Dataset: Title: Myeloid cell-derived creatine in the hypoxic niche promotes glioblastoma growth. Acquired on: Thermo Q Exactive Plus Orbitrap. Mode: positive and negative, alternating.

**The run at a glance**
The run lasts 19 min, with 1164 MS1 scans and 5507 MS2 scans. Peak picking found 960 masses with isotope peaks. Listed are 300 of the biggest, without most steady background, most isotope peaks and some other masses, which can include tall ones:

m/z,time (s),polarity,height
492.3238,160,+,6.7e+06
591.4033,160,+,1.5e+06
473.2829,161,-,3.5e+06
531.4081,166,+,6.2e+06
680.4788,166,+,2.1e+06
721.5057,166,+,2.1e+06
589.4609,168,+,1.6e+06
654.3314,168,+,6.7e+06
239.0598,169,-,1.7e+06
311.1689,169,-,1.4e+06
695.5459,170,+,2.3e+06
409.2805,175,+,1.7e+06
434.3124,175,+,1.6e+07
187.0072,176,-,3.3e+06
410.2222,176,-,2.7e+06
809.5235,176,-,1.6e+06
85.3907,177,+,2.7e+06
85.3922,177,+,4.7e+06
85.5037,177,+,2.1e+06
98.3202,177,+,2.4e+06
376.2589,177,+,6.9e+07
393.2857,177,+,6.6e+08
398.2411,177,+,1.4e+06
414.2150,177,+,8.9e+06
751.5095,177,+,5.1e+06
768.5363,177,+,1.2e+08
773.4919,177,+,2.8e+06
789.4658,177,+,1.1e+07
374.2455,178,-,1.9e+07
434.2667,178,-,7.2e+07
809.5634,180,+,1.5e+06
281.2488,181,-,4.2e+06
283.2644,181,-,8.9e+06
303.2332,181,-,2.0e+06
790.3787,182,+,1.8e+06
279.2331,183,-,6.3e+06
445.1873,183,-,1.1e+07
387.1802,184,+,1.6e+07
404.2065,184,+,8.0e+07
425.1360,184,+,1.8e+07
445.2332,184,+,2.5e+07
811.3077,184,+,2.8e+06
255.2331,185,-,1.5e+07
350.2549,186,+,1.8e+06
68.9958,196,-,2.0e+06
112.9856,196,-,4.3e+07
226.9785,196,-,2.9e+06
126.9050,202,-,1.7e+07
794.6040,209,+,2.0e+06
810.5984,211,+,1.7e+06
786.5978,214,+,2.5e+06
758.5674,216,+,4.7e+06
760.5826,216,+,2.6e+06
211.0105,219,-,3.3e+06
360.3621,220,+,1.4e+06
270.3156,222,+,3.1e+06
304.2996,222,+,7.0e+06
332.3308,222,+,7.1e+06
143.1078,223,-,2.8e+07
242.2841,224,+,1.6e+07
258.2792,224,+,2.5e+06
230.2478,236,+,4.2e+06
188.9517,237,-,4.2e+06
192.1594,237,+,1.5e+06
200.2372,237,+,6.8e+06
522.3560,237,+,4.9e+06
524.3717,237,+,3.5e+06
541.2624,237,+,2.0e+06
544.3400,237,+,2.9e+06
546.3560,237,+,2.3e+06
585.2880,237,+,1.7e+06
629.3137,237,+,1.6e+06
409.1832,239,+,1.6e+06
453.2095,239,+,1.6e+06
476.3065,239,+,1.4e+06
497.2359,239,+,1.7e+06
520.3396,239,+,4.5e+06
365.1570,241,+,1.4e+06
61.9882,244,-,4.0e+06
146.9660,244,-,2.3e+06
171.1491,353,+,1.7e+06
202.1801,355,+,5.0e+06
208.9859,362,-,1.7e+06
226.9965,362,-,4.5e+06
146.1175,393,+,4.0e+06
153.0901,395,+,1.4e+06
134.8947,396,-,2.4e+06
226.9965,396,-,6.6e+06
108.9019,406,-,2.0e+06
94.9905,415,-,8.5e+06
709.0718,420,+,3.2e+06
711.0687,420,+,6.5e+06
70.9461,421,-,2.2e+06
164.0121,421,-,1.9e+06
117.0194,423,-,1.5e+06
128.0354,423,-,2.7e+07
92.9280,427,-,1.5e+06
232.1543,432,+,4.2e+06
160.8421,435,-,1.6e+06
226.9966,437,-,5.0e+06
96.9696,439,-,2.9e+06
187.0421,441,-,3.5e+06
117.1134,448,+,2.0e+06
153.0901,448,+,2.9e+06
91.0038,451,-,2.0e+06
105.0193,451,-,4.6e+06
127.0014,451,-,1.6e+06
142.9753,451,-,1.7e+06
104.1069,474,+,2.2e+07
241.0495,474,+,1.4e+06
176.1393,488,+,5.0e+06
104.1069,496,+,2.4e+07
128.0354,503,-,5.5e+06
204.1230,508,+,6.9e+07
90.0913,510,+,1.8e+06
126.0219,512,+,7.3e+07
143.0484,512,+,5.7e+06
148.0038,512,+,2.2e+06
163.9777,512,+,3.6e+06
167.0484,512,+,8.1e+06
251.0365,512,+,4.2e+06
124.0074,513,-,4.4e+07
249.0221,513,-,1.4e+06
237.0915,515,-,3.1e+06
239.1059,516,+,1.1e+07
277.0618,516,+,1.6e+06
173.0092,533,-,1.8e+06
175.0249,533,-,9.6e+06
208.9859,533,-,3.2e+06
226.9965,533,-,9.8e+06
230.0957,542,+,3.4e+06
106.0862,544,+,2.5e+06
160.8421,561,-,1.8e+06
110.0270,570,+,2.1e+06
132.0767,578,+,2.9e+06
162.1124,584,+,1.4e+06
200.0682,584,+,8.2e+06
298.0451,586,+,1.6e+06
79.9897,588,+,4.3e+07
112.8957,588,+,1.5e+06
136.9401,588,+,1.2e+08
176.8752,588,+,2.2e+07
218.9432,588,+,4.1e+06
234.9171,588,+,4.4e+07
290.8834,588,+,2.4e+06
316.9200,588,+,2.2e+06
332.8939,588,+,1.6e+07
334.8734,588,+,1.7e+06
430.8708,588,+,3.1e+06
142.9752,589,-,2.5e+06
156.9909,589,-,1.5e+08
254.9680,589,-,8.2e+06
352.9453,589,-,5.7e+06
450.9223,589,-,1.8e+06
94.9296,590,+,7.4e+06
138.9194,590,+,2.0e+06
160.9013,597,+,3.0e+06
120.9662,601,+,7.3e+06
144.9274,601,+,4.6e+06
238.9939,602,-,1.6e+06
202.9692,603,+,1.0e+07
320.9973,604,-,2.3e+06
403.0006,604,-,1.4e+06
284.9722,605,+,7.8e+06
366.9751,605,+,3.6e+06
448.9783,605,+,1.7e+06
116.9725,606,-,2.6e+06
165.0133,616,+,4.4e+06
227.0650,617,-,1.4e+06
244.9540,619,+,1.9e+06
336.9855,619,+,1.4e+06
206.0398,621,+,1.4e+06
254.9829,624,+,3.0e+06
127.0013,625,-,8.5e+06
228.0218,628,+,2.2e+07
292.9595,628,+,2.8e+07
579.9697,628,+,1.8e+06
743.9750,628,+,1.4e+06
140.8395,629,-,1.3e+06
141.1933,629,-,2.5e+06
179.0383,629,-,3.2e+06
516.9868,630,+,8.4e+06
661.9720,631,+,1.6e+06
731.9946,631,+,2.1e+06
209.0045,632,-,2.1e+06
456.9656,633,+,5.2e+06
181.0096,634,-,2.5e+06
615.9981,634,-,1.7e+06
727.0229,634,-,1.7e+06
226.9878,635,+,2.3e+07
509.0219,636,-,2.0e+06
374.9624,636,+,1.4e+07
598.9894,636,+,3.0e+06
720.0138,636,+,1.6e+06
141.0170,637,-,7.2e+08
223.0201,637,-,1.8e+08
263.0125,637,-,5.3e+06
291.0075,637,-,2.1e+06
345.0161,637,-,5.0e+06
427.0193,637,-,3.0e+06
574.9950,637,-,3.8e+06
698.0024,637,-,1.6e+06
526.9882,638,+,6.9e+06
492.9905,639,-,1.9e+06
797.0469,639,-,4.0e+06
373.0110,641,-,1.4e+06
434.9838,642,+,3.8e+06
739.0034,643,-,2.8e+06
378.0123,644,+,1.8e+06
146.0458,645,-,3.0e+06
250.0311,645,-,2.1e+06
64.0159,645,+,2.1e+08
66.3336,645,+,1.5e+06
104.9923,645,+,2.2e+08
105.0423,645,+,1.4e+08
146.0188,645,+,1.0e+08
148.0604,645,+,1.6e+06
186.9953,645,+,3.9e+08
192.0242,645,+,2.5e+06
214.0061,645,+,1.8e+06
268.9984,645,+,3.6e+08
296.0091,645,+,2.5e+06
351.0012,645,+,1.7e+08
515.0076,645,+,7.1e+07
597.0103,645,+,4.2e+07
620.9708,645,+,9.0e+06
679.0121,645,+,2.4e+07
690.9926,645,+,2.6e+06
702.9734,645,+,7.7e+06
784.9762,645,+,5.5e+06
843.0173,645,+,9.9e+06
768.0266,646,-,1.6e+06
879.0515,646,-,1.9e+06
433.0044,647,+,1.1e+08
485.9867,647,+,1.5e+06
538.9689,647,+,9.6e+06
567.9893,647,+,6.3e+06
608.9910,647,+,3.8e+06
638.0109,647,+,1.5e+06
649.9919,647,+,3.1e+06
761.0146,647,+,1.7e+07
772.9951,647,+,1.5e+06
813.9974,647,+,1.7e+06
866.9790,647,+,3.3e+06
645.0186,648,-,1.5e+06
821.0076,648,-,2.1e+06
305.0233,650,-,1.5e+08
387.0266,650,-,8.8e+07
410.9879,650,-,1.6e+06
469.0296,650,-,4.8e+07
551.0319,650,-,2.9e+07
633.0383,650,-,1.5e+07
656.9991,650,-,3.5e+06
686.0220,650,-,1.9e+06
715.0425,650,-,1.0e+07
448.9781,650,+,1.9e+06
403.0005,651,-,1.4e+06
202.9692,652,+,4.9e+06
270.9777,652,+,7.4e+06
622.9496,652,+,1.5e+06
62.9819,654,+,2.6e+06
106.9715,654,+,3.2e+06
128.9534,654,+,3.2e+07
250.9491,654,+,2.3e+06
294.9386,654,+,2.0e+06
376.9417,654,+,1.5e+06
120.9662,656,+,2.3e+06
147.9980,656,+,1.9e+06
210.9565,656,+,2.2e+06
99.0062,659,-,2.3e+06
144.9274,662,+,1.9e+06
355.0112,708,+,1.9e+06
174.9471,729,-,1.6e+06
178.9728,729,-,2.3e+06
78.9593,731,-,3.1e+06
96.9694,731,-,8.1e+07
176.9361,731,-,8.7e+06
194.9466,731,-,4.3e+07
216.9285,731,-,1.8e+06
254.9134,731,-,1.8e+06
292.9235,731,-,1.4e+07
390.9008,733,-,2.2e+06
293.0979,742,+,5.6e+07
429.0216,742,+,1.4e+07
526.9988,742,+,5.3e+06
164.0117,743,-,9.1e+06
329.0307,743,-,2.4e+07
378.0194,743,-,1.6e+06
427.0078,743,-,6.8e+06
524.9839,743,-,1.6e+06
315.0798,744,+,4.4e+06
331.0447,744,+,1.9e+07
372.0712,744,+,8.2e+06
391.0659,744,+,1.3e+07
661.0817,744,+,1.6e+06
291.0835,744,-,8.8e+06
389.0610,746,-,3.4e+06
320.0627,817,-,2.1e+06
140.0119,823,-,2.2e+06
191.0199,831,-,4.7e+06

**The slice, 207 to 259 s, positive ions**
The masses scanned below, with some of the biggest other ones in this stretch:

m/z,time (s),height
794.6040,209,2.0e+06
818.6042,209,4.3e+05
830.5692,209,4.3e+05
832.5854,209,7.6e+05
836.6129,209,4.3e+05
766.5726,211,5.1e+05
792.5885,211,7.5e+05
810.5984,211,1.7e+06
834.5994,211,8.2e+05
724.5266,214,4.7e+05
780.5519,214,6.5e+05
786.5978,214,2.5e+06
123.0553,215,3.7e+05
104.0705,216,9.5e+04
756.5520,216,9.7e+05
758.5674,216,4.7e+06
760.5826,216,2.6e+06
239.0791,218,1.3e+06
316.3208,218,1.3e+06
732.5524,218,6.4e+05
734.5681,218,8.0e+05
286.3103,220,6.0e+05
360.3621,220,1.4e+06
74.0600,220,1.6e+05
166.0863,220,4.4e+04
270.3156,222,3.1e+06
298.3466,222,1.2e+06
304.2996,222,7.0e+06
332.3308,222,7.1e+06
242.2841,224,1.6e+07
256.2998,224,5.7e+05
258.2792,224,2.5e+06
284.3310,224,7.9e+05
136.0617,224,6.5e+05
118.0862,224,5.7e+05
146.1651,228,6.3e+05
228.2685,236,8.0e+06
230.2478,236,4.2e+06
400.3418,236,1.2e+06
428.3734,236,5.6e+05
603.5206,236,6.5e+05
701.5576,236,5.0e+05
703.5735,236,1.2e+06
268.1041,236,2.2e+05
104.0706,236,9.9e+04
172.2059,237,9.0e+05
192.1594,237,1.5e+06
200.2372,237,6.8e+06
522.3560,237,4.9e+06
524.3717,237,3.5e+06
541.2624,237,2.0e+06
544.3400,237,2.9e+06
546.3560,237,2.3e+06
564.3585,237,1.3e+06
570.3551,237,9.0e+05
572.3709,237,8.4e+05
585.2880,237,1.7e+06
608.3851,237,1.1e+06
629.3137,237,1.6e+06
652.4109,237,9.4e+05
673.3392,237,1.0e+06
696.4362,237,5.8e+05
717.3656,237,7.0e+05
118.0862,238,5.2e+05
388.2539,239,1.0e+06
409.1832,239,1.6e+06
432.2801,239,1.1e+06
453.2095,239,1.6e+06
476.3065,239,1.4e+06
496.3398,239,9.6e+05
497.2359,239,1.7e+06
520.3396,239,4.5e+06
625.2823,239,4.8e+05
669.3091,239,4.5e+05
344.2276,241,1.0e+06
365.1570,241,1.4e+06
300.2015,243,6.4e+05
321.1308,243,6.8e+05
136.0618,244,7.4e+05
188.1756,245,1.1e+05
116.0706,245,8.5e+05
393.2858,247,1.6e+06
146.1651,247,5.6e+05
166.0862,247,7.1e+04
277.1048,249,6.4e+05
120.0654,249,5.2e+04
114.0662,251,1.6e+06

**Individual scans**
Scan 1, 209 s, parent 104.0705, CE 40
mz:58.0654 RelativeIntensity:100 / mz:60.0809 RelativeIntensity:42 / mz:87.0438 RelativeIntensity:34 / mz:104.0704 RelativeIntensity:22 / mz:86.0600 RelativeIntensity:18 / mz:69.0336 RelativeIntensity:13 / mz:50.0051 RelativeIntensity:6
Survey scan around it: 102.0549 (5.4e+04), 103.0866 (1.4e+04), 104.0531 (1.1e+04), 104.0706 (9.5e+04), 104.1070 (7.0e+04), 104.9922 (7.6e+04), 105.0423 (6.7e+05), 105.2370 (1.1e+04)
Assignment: C4H10NO2+; most likely C4H9NO2 as [M+H]+. No structure assigned. (p = 0.88).
Fragment ions: 104.0704 = C4H10NO2+ precursor; 87.0438 = C4H7O2+; 86.0600 = C4H8NO+; 69.0336 = C4H5O+; 60.0809 = C3H10N+; 58.0654 = C3H8N+

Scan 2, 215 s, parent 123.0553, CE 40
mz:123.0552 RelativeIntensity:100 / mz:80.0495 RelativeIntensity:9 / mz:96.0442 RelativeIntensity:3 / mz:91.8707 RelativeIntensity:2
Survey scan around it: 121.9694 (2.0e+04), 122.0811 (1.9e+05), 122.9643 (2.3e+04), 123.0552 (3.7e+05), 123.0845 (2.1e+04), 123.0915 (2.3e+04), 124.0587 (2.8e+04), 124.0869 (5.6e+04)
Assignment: Tentatively Nicotinamide, NC(=O)c1cccnc1 or a related isomer (C6H6N2O, [M+H]+). (p = 0.52).
Possible structures for C6H6N2O [M+H]+ (probability): 0.48 Nicotinamide, NC(=O)c1cccnc1; 0.19 Isonicotinamide, NC(=O)c1ccncc1; 0.33 something else
Fragment ions: 123.0552 = C6H7N2O+ precursor; 96.0442 = C5H6NO+; 80.0495 = C5H6N+

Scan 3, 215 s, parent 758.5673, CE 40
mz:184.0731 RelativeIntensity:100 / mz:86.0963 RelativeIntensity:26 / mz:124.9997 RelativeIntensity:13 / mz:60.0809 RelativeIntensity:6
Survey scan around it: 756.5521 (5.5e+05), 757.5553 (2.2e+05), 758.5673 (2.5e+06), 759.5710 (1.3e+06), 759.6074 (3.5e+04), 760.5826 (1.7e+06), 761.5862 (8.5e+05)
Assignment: PC 34:2, C42H80NO8P, [M+H]+; phosphatidylcholine by its class-specific fragments.
Fragment ions: 184.0731 = C5H15NO4P+; 124.9997 = C2H6O4P+; 86.0963 = C5H12N+; 60.0809 = C3H10N+

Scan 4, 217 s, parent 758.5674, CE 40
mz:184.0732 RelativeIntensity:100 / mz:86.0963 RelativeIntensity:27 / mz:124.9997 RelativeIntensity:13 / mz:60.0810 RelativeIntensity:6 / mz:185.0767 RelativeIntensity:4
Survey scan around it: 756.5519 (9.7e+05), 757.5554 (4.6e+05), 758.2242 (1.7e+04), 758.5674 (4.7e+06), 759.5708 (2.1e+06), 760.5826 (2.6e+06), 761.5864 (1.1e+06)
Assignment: Fragments are those of a phosphatidylcholine. Mass fits PC 34:2, C42H80NO8P, as [M+H]+. Sum composition; the individual chains are not resolved.
Fragment ions: 184.0732 = C5H15NO4P+; 124.9997 = C2H6O4P+; 86.0963 = C5H12N+; 60.0810 = C3H10N+

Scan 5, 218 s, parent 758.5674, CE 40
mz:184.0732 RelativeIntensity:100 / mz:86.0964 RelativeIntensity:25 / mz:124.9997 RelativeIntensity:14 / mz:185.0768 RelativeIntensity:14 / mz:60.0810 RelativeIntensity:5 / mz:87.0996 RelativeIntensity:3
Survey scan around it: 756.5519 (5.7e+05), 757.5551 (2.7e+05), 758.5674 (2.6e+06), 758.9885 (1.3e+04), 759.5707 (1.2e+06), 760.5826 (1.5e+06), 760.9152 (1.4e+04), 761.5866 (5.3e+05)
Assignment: Fragments are those of a phosphatidylcholine. Mass fits PC 34:2, C42H80NO8P, as [M+H]+.
Fragment ions: 184.0732 = C5H15NO4P+; 124.9997 = C2H6O4P+; 86.0964 = C5H12N+; 60.0810 = C3H10N+

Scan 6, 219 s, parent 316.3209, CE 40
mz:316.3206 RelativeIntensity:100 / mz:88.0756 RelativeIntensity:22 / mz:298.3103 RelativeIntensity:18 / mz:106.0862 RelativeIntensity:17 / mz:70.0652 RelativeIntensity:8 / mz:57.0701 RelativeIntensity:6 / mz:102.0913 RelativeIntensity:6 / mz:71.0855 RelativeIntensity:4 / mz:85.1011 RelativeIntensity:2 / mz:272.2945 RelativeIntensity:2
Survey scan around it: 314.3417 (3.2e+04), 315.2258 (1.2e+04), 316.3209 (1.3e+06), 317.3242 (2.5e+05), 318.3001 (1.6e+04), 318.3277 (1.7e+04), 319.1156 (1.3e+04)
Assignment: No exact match. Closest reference: Lauryldiethanolamine, CCCCCCCCCCCCN(CCO)CCO ([M+H]+ 274.2741), shifted by +42.0470 (+C3H6). Ion C19H42NO2+, neutral C19H41NO2. Suggests C3H6 more (longer chain). The link is tentative.
Fragment ions: 316.3206 = C19H42NO2+ precursor; 298.3103 = C19H40NO+; 272.2945 = C17H38NO+; 106.0862 = C4H12NO2+; 102.0913 = C5H12NO+; 88.0756 = C4H10NO+; 85.1011 = C6H13+; 71.0855 = C5H11+; 70.0652 = C4H8N+; 57.0701 = C4H9+

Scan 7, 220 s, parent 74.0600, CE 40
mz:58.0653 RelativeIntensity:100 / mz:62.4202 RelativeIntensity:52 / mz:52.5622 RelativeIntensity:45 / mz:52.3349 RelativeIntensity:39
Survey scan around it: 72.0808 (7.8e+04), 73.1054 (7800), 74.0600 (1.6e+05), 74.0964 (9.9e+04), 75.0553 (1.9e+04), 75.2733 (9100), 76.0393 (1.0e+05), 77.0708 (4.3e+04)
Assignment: The ion is C3H8NO+. A better scan would help confirm this. Much of the strong signal is not assigned to this ion.

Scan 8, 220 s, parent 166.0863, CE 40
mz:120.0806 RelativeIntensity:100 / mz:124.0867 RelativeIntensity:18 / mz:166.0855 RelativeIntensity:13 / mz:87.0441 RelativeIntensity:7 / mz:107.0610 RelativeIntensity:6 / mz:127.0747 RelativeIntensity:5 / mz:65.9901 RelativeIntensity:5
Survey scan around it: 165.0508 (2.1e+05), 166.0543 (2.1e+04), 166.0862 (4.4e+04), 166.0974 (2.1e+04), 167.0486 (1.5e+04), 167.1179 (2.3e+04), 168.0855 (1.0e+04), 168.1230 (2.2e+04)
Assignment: C9H12NO2+; most likely C9H11NO2 as [M+H]+. No structure assigned. (p = 0.97).
Fragment ions: 166.0855 = C9H12NO2+ precursor; 127.0747 = C7H11O2+; 120.0806 = C8H10N+; 87.0441 = C4H7O2+

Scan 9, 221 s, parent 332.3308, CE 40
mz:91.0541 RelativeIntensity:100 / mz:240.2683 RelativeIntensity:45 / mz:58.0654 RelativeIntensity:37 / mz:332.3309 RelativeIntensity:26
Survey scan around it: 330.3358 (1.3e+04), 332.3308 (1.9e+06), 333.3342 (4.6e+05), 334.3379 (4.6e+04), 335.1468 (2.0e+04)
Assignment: The ion is C23H42N+. (p = 1.00).
Fragment ions: 332.3309 = C23H42N+ precursor; 240.2683 = C16H34N+; 91.0541 = C7H7+; 58.0654 = C3H8N+

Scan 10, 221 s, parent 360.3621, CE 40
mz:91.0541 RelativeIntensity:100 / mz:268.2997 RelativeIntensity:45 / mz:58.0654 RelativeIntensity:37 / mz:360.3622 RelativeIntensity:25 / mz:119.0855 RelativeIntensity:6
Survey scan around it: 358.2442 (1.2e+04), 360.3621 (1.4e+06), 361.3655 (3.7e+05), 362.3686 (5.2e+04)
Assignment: Cetalkonium, CCCCCCCCCCCCCCCC[N+](C)(C)Cc1ccccc1 or a close isomer (C25H46N, [M]+). (p = 0.97).
Fragment ions: 360.3622 = C25H46N+ precursor; 268.2997 = C18H38N+; 119.0855 = C9H11+; 91.0541 = C7H7+; 58.0654 = C3H8N+

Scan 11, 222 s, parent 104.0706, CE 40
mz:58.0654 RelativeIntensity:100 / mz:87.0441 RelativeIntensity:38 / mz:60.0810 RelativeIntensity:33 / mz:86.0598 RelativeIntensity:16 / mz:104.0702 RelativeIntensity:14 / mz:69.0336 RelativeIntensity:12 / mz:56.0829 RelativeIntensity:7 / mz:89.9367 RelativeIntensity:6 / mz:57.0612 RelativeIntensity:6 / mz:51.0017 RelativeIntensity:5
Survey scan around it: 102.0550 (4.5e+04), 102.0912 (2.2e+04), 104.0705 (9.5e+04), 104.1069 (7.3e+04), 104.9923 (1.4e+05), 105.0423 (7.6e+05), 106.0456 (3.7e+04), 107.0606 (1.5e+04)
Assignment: C4H10NO2+; most likely C4H9NO2 as [M+H]+. No structure assigned. (p = 0.87).
Fragment ions: 104.0702 = C4H10NO2+ precursor; 87.0441 = C4H7O2+; 86.0598 = C4H8NO+; 69.0336 = C4H5O+; 60.0810 = C3H10N+; 58.0654 = C3H8N+

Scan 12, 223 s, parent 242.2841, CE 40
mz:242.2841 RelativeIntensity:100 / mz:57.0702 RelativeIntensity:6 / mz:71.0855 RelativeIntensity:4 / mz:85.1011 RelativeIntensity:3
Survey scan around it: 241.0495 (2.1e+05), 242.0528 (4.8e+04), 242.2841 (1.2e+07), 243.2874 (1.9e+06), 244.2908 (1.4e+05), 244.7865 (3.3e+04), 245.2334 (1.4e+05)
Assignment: The ion is C16H36N+. (p = 1.00).
Fragment ions: 242.2841 = C16H36N+ precursor; 85.1011 = C6H13+; 71.0855 = C5H11+; 57.0702 = C4H9+

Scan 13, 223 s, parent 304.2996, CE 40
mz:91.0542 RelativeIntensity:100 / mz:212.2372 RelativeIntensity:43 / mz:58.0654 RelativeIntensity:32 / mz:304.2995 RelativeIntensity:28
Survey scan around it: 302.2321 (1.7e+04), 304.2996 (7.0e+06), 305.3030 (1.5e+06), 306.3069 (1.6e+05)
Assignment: Benzododecinium, CCCCCCCCCCCC[N+](C)(C)Cc1ccccc1 or a close isomer (C21H38N, [M]+). (p = 0.97).
Fragment ions: 304.2995 = C21H38N+ precursor; 212.2372 = C14H30N+; 91.0542 = C7H7+; 58.0654 = C3H8N+

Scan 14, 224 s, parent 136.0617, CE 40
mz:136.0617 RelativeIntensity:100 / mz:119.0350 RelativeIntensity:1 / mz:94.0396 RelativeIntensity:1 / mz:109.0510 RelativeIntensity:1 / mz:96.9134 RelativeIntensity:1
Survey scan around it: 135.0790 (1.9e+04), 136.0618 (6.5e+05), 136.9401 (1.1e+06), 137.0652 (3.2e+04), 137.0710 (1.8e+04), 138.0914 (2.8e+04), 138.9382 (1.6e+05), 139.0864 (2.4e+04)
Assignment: The ion is C5H6N5+. (p = 1.00).
Fragment ions: 136.0617 = C5H6N5+ precursor; 119.0350 = C5H3N4+; 109.0510 = C4H5N4+; 94.0396 = C4H4N3+

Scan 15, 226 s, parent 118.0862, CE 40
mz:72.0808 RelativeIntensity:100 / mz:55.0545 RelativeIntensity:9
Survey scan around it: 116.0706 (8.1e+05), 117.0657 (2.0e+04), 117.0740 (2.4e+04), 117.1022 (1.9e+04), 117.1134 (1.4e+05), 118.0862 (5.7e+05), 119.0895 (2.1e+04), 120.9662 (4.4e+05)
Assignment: The ion is C5H12NO2+. (p = 1.00).
Fragment ions: 72.0808 = C4H10N+; 55.0545 = C4H7+

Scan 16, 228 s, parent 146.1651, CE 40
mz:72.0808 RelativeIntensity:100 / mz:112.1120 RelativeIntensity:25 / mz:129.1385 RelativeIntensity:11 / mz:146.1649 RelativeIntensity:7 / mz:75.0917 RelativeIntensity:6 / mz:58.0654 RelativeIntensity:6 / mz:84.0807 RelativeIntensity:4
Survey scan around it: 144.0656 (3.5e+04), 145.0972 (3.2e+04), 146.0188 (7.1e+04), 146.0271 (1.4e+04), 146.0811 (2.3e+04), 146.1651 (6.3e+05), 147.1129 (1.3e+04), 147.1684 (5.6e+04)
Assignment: Neutral formula C7H19N3 ([M+H]+); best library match spermidine, SMILES NCCCCNCCCN.
Fragment ions: 146.1649 = C7H20N3+ precursor; 129.1385 = C7H17N2+; 75.0917 = C3H11N2+; 72.0808 = C4H10N+ (*CCCCN); 58.0654 = C3H8N+

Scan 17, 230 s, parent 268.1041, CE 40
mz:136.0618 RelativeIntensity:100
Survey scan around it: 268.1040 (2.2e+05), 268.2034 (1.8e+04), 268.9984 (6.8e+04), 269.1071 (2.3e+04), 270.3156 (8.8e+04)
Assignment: The ion is C10H14N5O4+. (p = 0.92).
Possible structures for C10H13N5O4 [M+H]+ (probability): 0.14 2-(hydroxymethyl)-5-(2-imino-1H-purin-9-yl)oxolane-3,4-diol, N=c1nc2c(c[nH]1)ncn2C1OC(CO)C(O)C1O; 0.08 Adenosine, Nc1ncnc2c1ncn2C1OC(CO)C(O)C1O; 0.06 2-(6-aminopurin-9-yl)oxane-3,4,5-triol, Nc1ncnc2c1ncn2C1OCC(O)C(O)C1O; 0.72 something else
Fragment ions: 136.0618 = C5H6N5+

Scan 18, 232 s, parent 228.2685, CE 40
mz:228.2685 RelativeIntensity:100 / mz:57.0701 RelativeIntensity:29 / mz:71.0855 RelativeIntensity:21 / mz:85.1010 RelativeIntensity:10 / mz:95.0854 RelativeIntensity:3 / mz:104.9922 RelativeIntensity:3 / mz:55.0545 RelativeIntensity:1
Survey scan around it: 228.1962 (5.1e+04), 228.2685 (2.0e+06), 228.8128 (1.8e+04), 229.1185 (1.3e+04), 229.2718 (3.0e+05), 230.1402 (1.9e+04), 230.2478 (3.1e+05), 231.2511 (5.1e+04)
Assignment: The ion is C15H34N+. (p = 1.00). Likely class: Organonitrogen compounds.
Fragment ions: 228.2685 = C15H34N+ precursor; 85.1010 = C6H13+; 71.0855 = C5H11+; 57.0701 = C4H9+; 55.0545 = C4H7+

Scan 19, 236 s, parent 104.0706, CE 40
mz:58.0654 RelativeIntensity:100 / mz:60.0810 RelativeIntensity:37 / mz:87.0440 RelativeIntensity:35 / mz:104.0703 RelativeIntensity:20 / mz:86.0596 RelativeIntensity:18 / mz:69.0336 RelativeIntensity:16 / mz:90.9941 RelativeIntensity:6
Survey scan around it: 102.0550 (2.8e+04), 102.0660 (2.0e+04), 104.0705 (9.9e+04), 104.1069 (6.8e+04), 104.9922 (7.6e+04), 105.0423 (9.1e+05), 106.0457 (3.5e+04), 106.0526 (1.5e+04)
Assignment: C4H10NO2+; most likely C4H9NO2 as [M+H]+. No structure assigned. (p = 0.88).
Fragment ions: 104.0703 = C4H10NO2+ precursor; 87.0440 = C4H7O2+; 86.0596 = C4H8NO+; 69.0336 = C4H5O+; 60.0810 = C3H10N+; 58.0654 = C3H8N+

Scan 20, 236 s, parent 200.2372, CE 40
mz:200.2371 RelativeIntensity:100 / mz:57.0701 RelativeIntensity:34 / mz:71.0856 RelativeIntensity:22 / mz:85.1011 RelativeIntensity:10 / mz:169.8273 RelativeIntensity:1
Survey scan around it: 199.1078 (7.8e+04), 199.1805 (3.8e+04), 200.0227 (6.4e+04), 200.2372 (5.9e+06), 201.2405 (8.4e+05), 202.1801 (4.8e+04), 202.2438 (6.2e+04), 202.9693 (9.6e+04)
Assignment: The ion is C13H30N+. (p = 1.00). Likely class: Organonitrogen compounds.
Fragment ions: 200.2371 = C13H30N+ precursor; 85.1011 = C6H13+; 71.0856 = C5H11+; 57.0701 = C4H9+

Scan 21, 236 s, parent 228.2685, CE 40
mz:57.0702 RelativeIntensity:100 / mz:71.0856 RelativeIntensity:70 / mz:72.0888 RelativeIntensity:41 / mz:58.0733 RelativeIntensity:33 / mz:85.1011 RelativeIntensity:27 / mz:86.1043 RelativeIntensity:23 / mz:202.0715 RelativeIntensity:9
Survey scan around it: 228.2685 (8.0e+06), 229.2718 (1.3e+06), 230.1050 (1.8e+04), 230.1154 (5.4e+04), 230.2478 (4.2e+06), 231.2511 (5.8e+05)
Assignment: The ion is C15H34N+. (p = 1.00).
Fragment ions: 85.1011 = C6H13+; 71.0856 = C5H11+; 57.0702 = C4H9+

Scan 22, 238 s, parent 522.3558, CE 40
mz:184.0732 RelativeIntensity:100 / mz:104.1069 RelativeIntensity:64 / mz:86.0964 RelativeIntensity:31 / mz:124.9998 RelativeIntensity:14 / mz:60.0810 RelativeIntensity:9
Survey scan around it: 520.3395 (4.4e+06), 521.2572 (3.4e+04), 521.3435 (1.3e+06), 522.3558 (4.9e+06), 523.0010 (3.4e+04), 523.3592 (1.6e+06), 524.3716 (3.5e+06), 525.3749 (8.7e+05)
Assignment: LPC 18:1, C26H52NO7P, [M+H]+; lysophosphatidylcholine by its class-specific fragments.
Fragment ions: 184.0732 = C5H15NO4P+; 124.9998 = C2H6O4P+; 104.1069 = C5H14NO+; 86.0964 = C5H12N+; 60.0810 = C3H10N+

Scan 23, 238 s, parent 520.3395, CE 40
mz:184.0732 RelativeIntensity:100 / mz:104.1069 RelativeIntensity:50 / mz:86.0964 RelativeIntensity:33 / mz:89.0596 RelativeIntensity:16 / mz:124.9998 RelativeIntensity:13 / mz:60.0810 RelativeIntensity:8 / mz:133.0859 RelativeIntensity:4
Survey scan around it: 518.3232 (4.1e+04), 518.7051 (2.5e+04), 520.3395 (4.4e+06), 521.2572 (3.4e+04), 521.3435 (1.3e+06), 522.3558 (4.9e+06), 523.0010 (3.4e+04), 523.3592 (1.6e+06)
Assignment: Level 3: LPC 18:2 | C26H50NO7P | [M+H]+.
Fragment ions: 184.0732 = C5H15NO4P+; 124.9998 = C2H6O4P+; 104.1069 = C5H14NO+; 86.0964 = C5H12N+; 60.0810 = C3H10N+

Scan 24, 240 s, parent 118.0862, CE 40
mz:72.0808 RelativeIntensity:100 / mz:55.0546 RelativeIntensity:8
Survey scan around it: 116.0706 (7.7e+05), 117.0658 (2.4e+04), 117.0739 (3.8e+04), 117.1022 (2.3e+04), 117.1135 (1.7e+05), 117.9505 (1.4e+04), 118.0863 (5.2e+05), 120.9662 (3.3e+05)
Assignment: The ion is C5H12NO2+. (p = 1.00). Likely class: Carboxylic acids and derivatives.
Fragment ions: 72.0808 = C4H10N+; 55.0546 = C4H7+

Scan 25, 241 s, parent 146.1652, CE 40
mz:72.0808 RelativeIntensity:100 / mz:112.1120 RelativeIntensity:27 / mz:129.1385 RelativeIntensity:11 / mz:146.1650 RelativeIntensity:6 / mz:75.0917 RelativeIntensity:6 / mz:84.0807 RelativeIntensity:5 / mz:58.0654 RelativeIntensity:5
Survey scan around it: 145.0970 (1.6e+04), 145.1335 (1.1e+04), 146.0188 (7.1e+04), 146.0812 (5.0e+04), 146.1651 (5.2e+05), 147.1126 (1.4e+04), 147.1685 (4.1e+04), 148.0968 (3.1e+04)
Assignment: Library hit: spermidine; C7H19N3; [M+H]+; NCCCCNCCCN.
Fragment ions: 146.1650 = C7H20N3+ precursor; 129.1385 = C7H17N2+; 75.0917 = C3H11N2+; 72.0808 = C4H10N+ (*CCCCN); 58.0654 = C3H8N+

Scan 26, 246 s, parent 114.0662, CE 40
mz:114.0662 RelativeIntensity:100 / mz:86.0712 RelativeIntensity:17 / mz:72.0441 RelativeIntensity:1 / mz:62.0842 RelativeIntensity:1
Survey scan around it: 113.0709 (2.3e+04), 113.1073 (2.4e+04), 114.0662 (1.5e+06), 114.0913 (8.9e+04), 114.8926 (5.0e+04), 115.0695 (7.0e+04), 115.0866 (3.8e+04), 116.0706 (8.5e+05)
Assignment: C4H8N3O+; most likely C4H7N3O as [M+H]+. No structure assigned. (p = 0.78).
Possible structures for C4H7N3O [M+H]+ (probability): 0.30 Creatinine, CN1CC(=O)NC1=N; 0.70 something else
Fragment ions: 114.0662 = C4H8N3O+ precursor; 86.0712 = C3H8N3+; 72.0441 = C3H6NO+

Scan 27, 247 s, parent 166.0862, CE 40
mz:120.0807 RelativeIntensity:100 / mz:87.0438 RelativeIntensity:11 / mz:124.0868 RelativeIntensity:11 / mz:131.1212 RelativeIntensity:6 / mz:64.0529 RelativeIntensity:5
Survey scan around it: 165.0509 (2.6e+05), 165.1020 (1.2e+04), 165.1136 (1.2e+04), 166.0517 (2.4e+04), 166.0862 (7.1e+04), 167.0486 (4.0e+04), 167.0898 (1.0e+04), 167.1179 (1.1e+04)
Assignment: C9H12NO2+; most likely C9H11NO2 as [M+H]+. No structure assigned. (p = 0.95).
Possible structures for C9H11NO2 [M+H]+ (probability): 0.18 Atrolactamide, CC(O)(C(N)=O)c1ccccc1; 0.82 something else
Fragment ions: 120.0807 = C8H10N+; 87.0438 = C4H7O2+

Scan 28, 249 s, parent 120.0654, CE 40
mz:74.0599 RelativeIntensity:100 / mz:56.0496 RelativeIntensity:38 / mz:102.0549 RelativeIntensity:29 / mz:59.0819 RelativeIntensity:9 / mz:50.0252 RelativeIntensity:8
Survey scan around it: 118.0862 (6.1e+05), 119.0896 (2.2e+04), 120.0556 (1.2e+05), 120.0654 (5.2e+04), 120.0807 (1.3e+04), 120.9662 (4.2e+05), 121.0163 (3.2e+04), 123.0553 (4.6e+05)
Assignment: C4H10NO3+; most likely C4H9NO3 as [M+H]+. No structure assigned. (p = 0.99).
Possible structures for C4H9NO3 [M+H]+ (probability): 0.16 threonine, CC(O)C(N)C(=O)O; 0.84 something else
Fragment ions: 102.0549 = C4H8NO2+; 74.0599 = C3H8NO+; 56.0496 = C3H6N+

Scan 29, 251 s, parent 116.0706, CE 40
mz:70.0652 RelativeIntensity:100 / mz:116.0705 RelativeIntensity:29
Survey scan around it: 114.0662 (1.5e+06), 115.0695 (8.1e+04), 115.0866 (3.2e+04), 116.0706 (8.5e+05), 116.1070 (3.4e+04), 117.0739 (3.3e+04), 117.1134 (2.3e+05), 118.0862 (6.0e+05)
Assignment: [M+H]+ of C5H9NO2; best candidate, uncertain: Proline, O=C(O)C1CCCN1. (p = 0.61).
Possible structures for C5H9NO2 [M+H]+ (probability): 0.61 Proline, O=C(O)C1CCCN1; 0.39 something else
Fragment ions: 116.0705 = C5H10NO2+ precursor; 70.0652 = C4H8N+

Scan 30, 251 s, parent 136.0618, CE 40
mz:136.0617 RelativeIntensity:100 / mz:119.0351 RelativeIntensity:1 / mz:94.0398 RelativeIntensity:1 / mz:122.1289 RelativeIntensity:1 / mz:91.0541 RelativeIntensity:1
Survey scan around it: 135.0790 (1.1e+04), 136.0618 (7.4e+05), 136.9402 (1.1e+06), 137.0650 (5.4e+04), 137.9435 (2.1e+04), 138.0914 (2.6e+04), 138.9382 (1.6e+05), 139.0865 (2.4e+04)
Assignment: The ion is C5H6N5+. (p = 1.00).
Fragment ions: 136.0617 = C5H6N5+ precursor; 119.0351 = C5H3N4+; 94.0398 = C4H4N3+

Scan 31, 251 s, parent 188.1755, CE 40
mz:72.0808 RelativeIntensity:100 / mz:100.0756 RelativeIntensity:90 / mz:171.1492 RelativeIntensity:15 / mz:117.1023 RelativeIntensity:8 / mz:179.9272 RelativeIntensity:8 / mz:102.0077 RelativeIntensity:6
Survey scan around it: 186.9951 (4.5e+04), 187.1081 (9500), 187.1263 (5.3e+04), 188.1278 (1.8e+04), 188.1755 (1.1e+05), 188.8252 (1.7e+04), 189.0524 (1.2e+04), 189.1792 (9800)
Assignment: Likely N8-Acetylspermidine, CC(=O)NCCCCNCCCN or a close isomer (C9H21N3O, [M+H]+). (p = 0.71).
Fragment ions: 171.1492 = C9H19N2O+; 117.1023 = C5H13N2O+; 100.0756 = C5H10NO+; 72.0808 = C4H10N+

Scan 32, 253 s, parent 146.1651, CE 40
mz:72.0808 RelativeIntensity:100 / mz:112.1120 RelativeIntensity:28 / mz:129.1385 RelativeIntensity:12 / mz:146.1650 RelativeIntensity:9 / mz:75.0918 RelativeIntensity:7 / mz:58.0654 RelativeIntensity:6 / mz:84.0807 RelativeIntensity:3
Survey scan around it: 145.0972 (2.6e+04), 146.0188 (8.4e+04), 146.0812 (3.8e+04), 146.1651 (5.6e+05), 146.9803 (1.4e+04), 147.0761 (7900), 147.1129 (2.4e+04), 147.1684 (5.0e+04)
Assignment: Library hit: spermidine; C7H19N3; [M+H]+; NCCCCNCCCN.
Fragment ions: 146.1650 = C7H20N3+ precursor; 129.1385 = C7H17N2+; 75.0918 = C3H11N2+; 72.0808 = C4H10N+ (*CCCCN); 58.0654 = C3H8N+

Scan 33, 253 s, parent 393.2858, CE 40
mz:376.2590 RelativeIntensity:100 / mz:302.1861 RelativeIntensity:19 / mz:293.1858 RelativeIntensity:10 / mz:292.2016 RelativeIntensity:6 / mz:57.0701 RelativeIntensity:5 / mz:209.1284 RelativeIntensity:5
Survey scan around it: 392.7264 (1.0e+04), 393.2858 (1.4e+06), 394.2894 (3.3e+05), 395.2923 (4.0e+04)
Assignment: [M+NH4]+ of C21H33N3O3; best candidate, uncertain: CC(C)(C)C(=O)Nc1cc(NC(=O)C(C)(C)C)cc(NC(=O)C(C)(C)C)c1. (p = 0.65).
Possible structures for C21H33N3O3 [M+NH4]+ (probability): 0.65 CC(C)(C)C(=O)Nc1cc(NC(=O)C(C)(C)C)cc(NC(=O)C(C)(C)C)c1; 0.05 N-[3,5-bis(2-methylbutanoylamino)phenyl]-2-methylbutanamide, CCC(C)C(=O)Nc1cc(NC(=O)C(C)CC)cc(NC(=O)C(C)CC)c1; 0.30 something else
Fragment ions: 376.2590 = C21H34N3O3+; 293.1858 = C16H25N2O3+; 292.2016 = C16H26N3O2+; 209.1284 = C11H17N2O2+; 57.0701 = C4H9+

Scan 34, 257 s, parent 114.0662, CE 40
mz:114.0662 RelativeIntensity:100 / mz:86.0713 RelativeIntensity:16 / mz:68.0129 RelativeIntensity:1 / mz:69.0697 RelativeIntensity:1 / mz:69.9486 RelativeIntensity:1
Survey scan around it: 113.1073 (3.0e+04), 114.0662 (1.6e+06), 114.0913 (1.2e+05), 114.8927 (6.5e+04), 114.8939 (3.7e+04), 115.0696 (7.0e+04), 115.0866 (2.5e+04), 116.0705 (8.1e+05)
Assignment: C4H8N3O+; most likely C4H7N3O as [M+H]+. No structure assigned. (p = 0.85).
Possible structures for C4H7N3O [M+H]+ (probability): 0.11 Creatinine, CN1CC(=O)NC1=N; 0.89 something else
Fragment ions: 114.0662 = C4H8N3O+ precursor; 86.0713 = C3H8N3+; 68.0129 = C3H2NO+

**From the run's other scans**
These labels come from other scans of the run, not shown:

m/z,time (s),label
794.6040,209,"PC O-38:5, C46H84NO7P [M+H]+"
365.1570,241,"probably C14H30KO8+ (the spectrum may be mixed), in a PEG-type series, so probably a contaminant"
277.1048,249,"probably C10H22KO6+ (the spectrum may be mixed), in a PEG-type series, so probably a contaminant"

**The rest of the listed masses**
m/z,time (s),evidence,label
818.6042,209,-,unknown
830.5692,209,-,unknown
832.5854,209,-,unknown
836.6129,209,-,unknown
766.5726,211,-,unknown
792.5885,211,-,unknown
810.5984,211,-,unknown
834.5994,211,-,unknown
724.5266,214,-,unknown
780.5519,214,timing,probably [M+Na]+ of the molecule that gives 758.5674 (PC 34:2)
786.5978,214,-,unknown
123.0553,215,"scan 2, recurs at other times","tentatively Nicotinamide or an isomer, C6H6N2O [M+H]+ (perhaps background, or a peak's tail)"
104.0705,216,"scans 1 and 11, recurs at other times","probably C4H9NO2 [M+H]+ (perhaps background, or a peak's tail)"
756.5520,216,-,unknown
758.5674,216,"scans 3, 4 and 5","PC 34:2, C42H80NO8P [M+H]+"
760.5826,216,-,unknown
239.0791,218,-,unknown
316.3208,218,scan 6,probably C19H41NO2 [M+H]+
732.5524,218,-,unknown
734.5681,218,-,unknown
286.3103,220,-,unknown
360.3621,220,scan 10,"Cetalkonium or an isomer, C25H46N [M]+, usually a lab contaminant"
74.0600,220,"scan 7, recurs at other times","probably C3H8NO+ (the spectrum may be mixed) (perhaps background, or a peak's tail)"
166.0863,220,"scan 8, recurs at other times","probably C9H11NO2 [M+H]+ (perhaps background, or a peak's tail)"
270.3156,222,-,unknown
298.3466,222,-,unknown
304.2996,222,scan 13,"Benzododecinium or an isomer, C21H38N [M]+, usually a lab contaminant"
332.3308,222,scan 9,C23H42N+
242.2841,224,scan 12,C16H36N+
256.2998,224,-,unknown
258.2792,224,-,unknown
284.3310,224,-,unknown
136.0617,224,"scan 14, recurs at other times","C5H6N5+ (perhaps background, or a peak's tail)"
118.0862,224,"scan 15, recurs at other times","C5H12NO2+ (perhaps background, or a peak's tail)"
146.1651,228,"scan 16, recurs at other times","putatively spermidine, C7H19N3 [M+H]+ (perhaps background, or a peak's tail)"
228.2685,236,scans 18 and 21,C15H34N+
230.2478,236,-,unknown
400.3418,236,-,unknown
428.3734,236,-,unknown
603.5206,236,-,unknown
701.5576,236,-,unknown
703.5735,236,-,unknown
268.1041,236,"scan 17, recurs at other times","C10H14N5O4+ (perhaps background, or a peak's tail)"
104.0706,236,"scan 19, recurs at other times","probably C4H9NO2 [M+H]+ (perhaps background, or a peak's tail)"
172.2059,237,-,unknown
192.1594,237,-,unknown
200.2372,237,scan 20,C13H30N+
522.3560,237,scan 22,"LPC 18:1, C26H52NO7P [M+H]+"
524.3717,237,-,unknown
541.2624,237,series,"probably a PEG-type polymer or detergent, in a series 44.026 Da apart in neutral mass"
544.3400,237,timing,probably [M+Na]+ of the molecule that gives 522.3560 (LPC 18:1)
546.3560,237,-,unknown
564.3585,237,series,"probably a PEG-type polymer or detergent, in a series 44.026 Da apart in neutral mass"
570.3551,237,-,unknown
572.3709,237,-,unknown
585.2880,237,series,"probably a PEG-type polymer or detergent, in a series 44.026 Da apart in neutral mass"
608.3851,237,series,"probably a PEG-type polymer or detergent, in a series 44.026 Da apart in neutral mass"
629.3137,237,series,"probably a PEG-type polymer or detergent, in a series 44.026 Da apart in neutral mass"
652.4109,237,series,"probably a PEG-type polymer or detergent, in a series 44.026 Da apart in neutral mass"
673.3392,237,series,"probably a PEG-type polymer or detergent, in a series 44.026 Da apart in neutral mass"
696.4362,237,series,"probably a PEG-type polymer or detergent, in a series 44.026 Da apart in neutral mass"
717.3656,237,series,"probably a PEG-type polymer or detergent, in a series 44.026 Da apart in neutral mass"
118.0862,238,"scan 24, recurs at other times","C5H12NO2+ (perhaps background, or a peak's tail)"
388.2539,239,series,"probably a PEG-type polymer or detergent, in a series 44.026 Da apart in neutral mass"
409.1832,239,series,"probably a PEG-type polymer or detergent, in a series 44.026 Da apart in neutral mass"
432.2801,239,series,"probably a PEG-type polymer or detergent, in a series 44.026 Da apart in neutral mass"
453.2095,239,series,"probably a PEG-type polymer or detergent, in a series 44.026 Da apart in neutral mass"
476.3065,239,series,"probably a PEG-type polymer or detergent, in a series 44.026 Da apart in neutral mass"
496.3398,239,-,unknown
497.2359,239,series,"probably a PEG-type polymer or detergent, in a series 44.026 Da apart in neutral mass"
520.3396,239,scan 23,"LPC 18:2, C26H50NO7P [M+H]+"
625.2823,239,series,"probably a PEG-type polymer or detergent, in a series 44.026 Da apart in neutral mass"
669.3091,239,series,"probably a PEG-type polymer or detergent, in a series 44.026 Da apart in neutral mass"
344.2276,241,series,"probably a PEG-type polymer or detergent, in a series 44.026 Da apart in neutral mass"
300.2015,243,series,"probably a PEG-type polymer or detergent, in a series 44.026 Da apart in neutral mass"
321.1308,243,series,"probably a PEG-type polymer or detergent, in a series 44.026 Da apart in neutral mass"
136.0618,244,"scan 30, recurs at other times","C5H6N5+ (perhaps background, or a peak's tail)"
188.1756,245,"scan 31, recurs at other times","likely N8-Acetylspermidine or an isomer, C9H21N3O [M+H]+ (perhaps background, or a peak's tail)"
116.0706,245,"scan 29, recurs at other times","tentatively Proline, C5H9NO2 [M+H]+ (perhaps background, or a peak's tail)"
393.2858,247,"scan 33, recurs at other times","tentatively CC(C)(C)C(=O)Nc1cc(NC(=O)C(C)(C)C)cc(NC(=O)C(C)(C)C)c1, C21H33N3O3 [M+NH4]+, usually a lab contaminant (perhaps background, or a peak's tail)"
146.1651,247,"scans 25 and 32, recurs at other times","putatively spermidine, C7H19N3 [M+H]+ (perhaps background, or a peak's tail)"
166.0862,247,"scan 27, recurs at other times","probably C9H11NO2 [M+H]+ (perhaps background, or a peak's tail)"
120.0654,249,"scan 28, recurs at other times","probably C4H9NO3 [M+H]+ (perhaps background, or a peak's tail)"
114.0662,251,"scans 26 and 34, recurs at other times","probably C4H7N3O [M+H]+ (perhaps background, or a peak's tail)"

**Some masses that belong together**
- At 216 s, 2 masses probably come from one molecule, PC 34:2 (C42H80NO8P): 758.5674 [M+H]+ and 780.5519 [M+Na]+.
- At 237 s, 2 masses probably come from one molecule, LPC 18:1 (C26H52NO7P): 522.3560 [M+H]+ and 544.3400 [M+Na]+.